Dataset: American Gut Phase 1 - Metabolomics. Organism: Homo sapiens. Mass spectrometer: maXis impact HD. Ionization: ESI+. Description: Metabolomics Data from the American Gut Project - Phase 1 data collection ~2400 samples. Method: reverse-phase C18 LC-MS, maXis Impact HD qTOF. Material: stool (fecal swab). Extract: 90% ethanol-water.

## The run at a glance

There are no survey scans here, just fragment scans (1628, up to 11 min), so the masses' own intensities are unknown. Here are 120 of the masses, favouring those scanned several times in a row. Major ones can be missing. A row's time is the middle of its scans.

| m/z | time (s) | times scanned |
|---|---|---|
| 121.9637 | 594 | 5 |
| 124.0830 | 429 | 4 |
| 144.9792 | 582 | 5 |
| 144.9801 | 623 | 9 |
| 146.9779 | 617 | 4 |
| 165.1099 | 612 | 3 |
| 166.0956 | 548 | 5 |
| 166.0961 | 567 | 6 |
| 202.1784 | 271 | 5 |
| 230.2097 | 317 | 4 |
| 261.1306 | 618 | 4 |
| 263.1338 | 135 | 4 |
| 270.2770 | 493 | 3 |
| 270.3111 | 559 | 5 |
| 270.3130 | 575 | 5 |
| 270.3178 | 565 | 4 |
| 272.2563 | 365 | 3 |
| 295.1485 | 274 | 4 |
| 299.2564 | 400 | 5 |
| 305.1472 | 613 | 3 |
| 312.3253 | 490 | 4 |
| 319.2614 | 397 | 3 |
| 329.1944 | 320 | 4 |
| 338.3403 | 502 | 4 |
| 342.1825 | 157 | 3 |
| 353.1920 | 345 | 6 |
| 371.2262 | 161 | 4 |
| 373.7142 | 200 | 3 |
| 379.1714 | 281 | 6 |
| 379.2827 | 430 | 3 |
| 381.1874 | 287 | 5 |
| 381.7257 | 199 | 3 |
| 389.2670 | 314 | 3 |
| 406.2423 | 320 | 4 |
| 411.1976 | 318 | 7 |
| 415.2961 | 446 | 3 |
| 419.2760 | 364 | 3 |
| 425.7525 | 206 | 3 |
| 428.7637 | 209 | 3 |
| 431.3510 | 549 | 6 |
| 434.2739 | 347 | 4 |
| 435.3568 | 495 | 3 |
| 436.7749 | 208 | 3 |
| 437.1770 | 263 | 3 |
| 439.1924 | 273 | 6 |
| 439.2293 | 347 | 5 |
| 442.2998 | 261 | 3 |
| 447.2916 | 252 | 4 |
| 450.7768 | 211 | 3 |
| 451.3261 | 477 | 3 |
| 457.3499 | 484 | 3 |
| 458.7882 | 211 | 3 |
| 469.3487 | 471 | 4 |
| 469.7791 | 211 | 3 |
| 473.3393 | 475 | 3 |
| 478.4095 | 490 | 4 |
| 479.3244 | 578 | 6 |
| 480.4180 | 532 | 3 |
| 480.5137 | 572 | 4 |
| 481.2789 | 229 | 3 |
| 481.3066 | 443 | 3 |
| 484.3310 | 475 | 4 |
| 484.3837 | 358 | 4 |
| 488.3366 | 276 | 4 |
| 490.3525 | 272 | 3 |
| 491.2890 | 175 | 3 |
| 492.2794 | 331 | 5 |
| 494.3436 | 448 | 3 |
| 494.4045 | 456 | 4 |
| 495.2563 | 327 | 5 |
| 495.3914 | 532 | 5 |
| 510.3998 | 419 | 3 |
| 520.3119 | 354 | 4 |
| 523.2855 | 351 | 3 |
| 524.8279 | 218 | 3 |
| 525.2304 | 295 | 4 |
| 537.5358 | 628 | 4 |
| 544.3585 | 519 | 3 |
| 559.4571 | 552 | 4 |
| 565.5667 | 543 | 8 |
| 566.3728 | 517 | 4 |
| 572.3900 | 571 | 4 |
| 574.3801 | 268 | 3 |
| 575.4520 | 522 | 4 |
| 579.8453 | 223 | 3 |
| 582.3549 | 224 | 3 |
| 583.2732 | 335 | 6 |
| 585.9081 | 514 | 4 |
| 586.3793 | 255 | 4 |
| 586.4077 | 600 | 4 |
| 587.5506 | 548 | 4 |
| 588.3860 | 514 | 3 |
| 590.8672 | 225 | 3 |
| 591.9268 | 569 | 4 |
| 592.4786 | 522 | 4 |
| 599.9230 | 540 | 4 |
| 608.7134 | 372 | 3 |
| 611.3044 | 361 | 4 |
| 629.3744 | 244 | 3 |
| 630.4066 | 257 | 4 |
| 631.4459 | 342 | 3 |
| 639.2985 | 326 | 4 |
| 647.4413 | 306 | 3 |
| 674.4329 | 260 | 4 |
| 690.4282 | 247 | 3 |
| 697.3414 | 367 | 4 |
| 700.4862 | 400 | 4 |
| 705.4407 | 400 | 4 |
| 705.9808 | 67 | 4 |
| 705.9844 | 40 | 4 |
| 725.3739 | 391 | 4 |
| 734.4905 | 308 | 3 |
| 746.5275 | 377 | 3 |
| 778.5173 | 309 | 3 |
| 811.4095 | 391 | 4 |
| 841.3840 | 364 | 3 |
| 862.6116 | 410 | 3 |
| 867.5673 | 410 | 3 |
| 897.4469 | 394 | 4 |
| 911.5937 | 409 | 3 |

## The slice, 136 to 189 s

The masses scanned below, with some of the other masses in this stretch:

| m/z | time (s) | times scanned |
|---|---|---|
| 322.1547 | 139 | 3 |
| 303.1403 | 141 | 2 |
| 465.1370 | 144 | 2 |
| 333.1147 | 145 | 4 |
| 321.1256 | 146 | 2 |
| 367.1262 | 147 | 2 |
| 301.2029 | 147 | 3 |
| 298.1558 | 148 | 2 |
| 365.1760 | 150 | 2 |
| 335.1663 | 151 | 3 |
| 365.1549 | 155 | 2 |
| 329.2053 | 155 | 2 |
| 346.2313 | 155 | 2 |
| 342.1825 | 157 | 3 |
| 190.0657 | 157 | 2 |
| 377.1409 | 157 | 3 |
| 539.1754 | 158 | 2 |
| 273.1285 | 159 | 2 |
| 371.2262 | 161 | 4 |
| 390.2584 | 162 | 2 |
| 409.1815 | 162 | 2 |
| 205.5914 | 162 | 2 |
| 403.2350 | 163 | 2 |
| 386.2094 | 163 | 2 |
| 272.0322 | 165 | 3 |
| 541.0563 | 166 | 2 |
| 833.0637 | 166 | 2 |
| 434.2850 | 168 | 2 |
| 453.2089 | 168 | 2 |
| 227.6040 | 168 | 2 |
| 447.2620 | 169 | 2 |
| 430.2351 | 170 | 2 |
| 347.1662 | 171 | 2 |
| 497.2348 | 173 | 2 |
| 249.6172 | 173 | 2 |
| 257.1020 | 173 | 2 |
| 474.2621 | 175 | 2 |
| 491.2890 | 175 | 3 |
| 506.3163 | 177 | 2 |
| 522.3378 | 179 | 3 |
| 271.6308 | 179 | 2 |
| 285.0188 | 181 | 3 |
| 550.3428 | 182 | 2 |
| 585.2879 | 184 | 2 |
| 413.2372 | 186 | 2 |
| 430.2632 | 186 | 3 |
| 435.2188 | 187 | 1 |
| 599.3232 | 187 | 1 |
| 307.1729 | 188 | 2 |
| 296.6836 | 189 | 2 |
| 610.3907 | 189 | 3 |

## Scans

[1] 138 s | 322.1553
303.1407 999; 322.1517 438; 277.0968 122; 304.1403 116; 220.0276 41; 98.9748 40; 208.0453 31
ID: Best ion formula, uncertain: C19H20N3O2+. A better scan would help confirm this.

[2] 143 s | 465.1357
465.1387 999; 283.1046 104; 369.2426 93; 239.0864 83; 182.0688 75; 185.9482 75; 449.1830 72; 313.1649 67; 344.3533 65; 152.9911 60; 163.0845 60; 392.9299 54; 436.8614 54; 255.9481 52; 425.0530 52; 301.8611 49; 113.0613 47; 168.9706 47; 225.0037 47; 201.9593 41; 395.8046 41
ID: Best ion formula, uncertain: C20H26NaO11+. A better scan would help confirm this.

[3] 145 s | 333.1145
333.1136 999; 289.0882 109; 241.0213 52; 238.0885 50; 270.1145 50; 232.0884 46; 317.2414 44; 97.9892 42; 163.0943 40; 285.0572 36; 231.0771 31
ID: Best ion formula, uncertain: C12H22NaO9+. A better scan would help confirm this.

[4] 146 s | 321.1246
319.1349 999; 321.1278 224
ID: Best ion formula, uncertain: C19H17N2O3+. Possibly formed in the source. Much of the strong signal is not assigned to this ion.

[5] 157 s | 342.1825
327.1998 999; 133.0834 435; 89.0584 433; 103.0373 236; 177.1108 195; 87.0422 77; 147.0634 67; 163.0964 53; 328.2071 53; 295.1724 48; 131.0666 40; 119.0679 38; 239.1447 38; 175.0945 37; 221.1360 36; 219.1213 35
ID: Likely magnesium adduct ion: MgC18H28N3S+.

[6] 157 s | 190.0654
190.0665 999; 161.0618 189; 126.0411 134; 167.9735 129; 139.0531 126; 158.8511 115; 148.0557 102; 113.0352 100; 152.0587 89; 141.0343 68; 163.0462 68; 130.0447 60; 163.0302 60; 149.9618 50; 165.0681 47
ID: Neutral losses: C2H2O to 148.0557, C2H4O2 to 130.0447. No formula scored well. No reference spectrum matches.

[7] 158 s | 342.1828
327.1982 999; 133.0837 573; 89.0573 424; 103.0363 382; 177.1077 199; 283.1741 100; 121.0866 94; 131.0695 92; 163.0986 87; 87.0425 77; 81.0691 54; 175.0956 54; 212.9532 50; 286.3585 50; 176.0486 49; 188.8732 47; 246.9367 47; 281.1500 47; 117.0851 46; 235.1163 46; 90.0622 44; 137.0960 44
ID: Likely magnesium adduct ion: MgC18H28N3S+.

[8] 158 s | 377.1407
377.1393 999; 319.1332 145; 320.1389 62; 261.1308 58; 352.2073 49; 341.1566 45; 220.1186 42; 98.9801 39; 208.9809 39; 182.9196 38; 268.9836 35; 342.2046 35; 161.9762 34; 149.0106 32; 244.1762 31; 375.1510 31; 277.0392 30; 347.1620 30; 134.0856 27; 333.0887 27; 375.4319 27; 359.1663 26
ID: Best ion formula, uncertain: C14H26NaO10+. A better scan would help confirm this.

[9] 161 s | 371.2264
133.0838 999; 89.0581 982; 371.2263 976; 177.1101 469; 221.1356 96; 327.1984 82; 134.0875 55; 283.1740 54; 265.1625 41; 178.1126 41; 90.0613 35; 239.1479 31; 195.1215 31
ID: Composition C16H35O9+; not identified further. A better scan would help confirm this. Much of the strong signal is not assigned to this ion.

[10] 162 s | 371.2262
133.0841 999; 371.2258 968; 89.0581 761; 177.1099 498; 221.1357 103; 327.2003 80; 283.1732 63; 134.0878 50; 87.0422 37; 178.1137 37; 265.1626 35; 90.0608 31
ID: Composition C16H35O9+; not identified further. A better scan would help confirm this. Much of the strong signal is not assigned to this ion.

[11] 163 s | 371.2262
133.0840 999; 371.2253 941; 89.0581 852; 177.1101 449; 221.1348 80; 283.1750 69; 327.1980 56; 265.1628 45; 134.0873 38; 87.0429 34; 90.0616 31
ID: Composition C16H35O9+; not identified further. A better scan would help confirm this. Much of the strong signal is not assigned to this ion.

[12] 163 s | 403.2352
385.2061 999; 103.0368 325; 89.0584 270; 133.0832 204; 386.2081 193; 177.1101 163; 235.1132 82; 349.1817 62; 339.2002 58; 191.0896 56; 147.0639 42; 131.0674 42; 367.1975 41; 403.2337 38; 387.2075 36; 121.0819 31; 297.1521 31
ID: Likely magnesium adduct ion: MgC14H36N4O6Na+.

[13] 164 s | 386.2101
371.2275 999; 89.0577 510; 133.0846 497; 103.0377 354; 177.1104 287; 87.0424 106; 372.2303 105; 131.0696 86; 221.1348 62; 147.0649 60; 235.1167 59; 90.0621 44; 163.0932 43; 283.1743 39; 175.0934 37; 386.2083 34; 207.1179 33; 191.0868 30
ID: Likely magnesium adduct ion: MgC13H34N2O9+. A better scan would help confirm this.

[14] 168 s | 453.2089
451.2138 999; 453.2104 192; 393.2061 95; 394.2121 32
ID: Best ion formula, uncertain: C18H38KO10+. This ion alone may not settle the call. Much of the strong signal is not assigned to this ion.

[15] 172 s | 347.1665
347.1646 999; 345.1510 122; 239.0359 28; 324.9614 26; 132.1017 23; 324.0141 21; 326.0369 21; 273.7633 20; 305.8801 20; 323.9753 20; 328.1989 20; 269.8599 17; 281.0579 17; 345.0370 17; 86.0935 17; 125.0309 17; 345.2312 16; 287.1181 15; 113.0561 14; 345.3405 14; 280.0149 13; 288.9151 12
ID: Best ion formula, uncertain: C14H28NaO8+. This ion alone may not settle the call.

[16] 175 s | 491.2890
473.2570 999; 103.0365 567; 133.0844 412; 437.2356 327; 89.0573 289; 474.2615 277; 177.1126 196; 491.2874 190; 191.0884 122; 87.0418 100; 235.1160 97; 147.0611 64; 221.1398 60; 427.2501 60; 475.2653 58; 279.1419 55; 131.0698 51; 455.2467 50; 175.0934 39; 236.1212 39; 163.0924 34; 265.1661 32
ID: Best ion formula, uncertain: C28H44O5P+. The call may need more than this one scan. Much of the strong signal is not assigned to this ion.

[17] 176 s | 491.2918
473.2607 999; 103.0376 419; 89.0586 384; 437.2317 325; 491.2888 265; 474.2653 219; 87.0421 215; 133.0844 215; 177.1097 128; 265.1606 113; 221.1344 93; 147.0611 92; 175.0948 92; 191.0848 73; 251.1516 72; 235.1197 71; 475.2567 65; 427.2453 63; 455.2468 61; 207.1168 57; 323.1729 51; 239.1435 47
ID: Best ion formula, uncertain: C28H44O5P+. The call may need more than this one scan.

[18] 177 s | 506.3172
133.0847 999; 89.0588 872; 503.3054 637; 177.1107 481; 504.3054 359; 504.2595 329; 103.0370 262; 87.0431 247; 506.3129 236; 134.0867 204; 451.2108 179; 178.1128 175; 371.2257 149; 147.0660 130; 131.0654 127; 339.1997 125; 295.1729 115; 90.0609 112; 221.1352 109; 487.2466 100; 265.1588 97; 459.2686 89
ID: Composition C21H48NO12+; not identified further. A better scan would help confirm this.

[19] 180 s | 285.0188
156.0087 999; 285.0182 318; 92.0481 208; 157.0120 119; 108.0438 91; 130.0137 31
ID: [M+H]+ of C10H9ClN4O2S; best candidate, uncertain: Sulfachloropyridazine, Nc1ccc(S(=O)(=O)Nc2ccc(Cl)nn2)cc1. Likely class: Benzene and substituted derivatives. A better scan would help confirm this.
Fragment ions: 108.0438: C6H6NO+; 285.0182: C10H10ClN4O2S+ precursor
Candidates for C10H9ClN4O2S [M+H]+, with the chance of each: Sulfachloropyridazine, Nc1ccc(S(=O)(=O)Nc2ccc(Cl)nn2)cc1, p=53%; Sulfaclozine, Nc1ccc(S(=O)(=O)Nc2cncc(Cl)n2)cc1, p=32%; sulfachlorpyrazine, Nc1ccc(S(=O)(=O)Nc2cnc(Cl)cn2)cc1, p=3%; not listed, p=12%

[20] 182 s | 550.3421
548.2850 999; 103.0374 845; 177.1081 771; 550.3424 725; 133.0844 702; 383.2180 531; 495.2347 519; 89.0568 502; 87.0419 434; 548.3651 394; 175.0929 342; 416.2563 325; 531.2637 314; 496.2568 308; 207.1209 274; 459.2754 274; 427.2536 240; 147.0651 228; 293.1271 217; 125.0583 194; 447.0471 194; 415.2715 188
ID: Best ion formula, uncertain: C23H52NO13+. A better scan would help confirm this. Much of the strong signal is not assigned to this ion.

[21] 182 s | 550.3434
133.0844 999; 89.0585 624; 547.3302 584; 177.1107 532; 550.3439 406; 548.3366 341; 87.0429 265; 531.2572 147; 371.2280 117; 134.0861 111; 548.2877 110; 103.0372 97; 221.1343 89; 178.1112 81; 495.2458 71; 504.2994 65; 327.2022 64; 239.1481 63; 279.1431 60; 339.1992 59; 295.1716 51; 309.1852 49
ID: Composition C23H52NO13+; not identified further. A better scan would help confirm this. Much of the strong signal is not assigned to this ion.

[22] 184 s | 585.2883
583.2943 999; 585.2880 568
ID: Best ion formula, uncertain: C24H50KO13+. This ion alone may not settle the call. Much of the strong signal is not assigned to this ion.

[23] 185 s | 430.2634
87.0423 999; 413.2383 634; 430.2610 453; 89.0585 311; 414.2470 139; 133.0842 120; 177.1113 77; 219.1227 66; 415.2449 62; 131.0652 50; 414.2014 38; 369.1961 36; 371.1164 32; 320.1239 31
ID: Best ion formula, uncertain: C18H40NO10+. This ion alone may not settle the call.

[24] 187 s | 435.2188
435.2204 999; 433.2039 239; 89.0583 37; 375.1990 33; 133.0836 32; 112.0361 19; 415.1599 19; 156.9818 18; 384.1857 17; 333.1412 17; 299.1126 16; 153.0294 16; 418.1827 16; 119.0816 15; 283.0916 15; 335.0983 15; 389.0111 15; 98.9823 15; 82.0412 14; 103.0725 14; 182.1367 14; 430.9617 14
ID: Best ion formula, uncertain: C18H36NaO10+. This ion alone may not settle the call.

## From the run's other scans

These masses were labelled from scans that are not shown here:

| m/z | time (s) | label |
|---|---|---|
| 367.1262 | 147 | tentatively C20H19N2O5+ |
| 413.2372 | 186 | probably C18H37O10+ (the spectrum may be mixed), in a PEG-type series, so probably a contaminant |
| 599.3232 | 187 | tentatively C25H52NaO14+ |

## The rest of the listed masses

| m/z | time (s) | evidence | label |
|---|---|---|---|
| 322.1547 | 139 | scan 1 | tentatively C19H20N3O2+ |
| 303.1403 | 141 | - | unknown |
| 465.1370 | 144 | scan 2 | tentatively C20H26NaO11+ |
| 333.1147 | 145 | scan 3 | tentatively C12H22NaO9+ |
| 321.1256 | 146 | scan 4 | tentatively C19H17N2O3+ (the spectrum may be mixed) |
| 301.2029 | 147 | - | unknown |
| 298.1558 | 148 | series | probably an ethoxylated polymer, in a series with steps of C2H4O |
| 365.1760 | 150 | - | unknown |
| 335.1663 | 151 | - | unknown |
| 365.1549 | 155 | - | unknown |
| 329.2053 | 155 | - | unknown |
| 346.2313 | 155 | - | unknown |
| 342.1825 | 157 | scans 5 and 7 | probably a magnesium adduct ion, in a PEG-type series, so probably a contaminant |
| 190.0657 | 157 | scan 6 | unknown |
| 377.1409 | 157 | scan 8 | tentatively C14H26NaO10+ |
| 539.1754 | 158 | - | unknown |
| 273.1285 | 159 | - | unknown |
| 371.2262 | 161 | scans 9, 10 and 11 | probably C16H35O9+ (the spectrum may be mixed) |
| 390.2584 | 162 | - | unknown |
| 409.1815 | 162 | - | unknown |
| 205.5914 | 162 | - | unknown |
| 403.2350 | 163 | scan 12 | probably a magnesium adduct ion |
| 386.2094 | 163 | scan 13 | probably a magnesium adduct ion, in a PEG-type series, so probably a contaminant |
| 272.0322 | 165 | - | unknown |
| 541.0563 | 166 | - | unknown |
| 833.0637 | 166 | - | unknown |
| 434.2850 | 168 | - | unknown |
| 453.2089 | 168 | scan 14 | tentatively C18H38KO10+ (the spectrum may be mixed) |
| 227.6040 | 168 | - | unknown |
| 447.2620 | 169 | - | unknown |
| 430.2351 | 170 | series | probably an ethoxylated polymer, in a series with steps of C2H4O |
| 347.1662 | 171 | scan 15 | tentatively C14H28NaO8+ |
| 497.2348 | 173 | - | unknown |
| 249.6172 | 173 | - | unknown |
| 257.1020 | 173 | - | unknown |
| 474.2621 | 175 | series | probably an ethoxylated polymer, in a series with steps of C2H4O |
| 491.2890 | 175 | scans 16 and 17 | tentatively C28H44O5P+ (the spectrum may be mixed) |
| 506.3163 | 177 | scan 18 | probably C21H48NO12+, in a PEG-type series, so probably a contaminant |
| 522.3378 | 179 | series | probably an ethoxylated polymer, in a series with steps of C2H4O |
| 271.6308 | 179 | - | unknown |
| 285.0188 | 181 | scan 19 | tentatively Sulfachloropyridazine, C10H9ClN4O2S [M+H]+, often an added standard |
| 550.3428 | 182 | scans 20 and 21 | tentatively C23H52NO13+ (the spectrum may be mixed), in a PEG-type series, so probably a contaminant |
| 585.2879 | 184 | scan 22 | tentatively C24H50KO13+ (the spectrum may be mixed) |
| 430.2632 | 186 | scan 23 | tentatively C18H40NO10+, in a PEG-type series, so probably a contaminant |
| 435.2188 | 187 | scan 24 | tentatively C18H36NaO10+ |
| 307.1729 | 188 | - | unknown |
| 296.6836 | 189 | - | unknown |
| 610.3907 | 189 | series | probably an ethoxylated polymer, in a series with steps of C2H4O |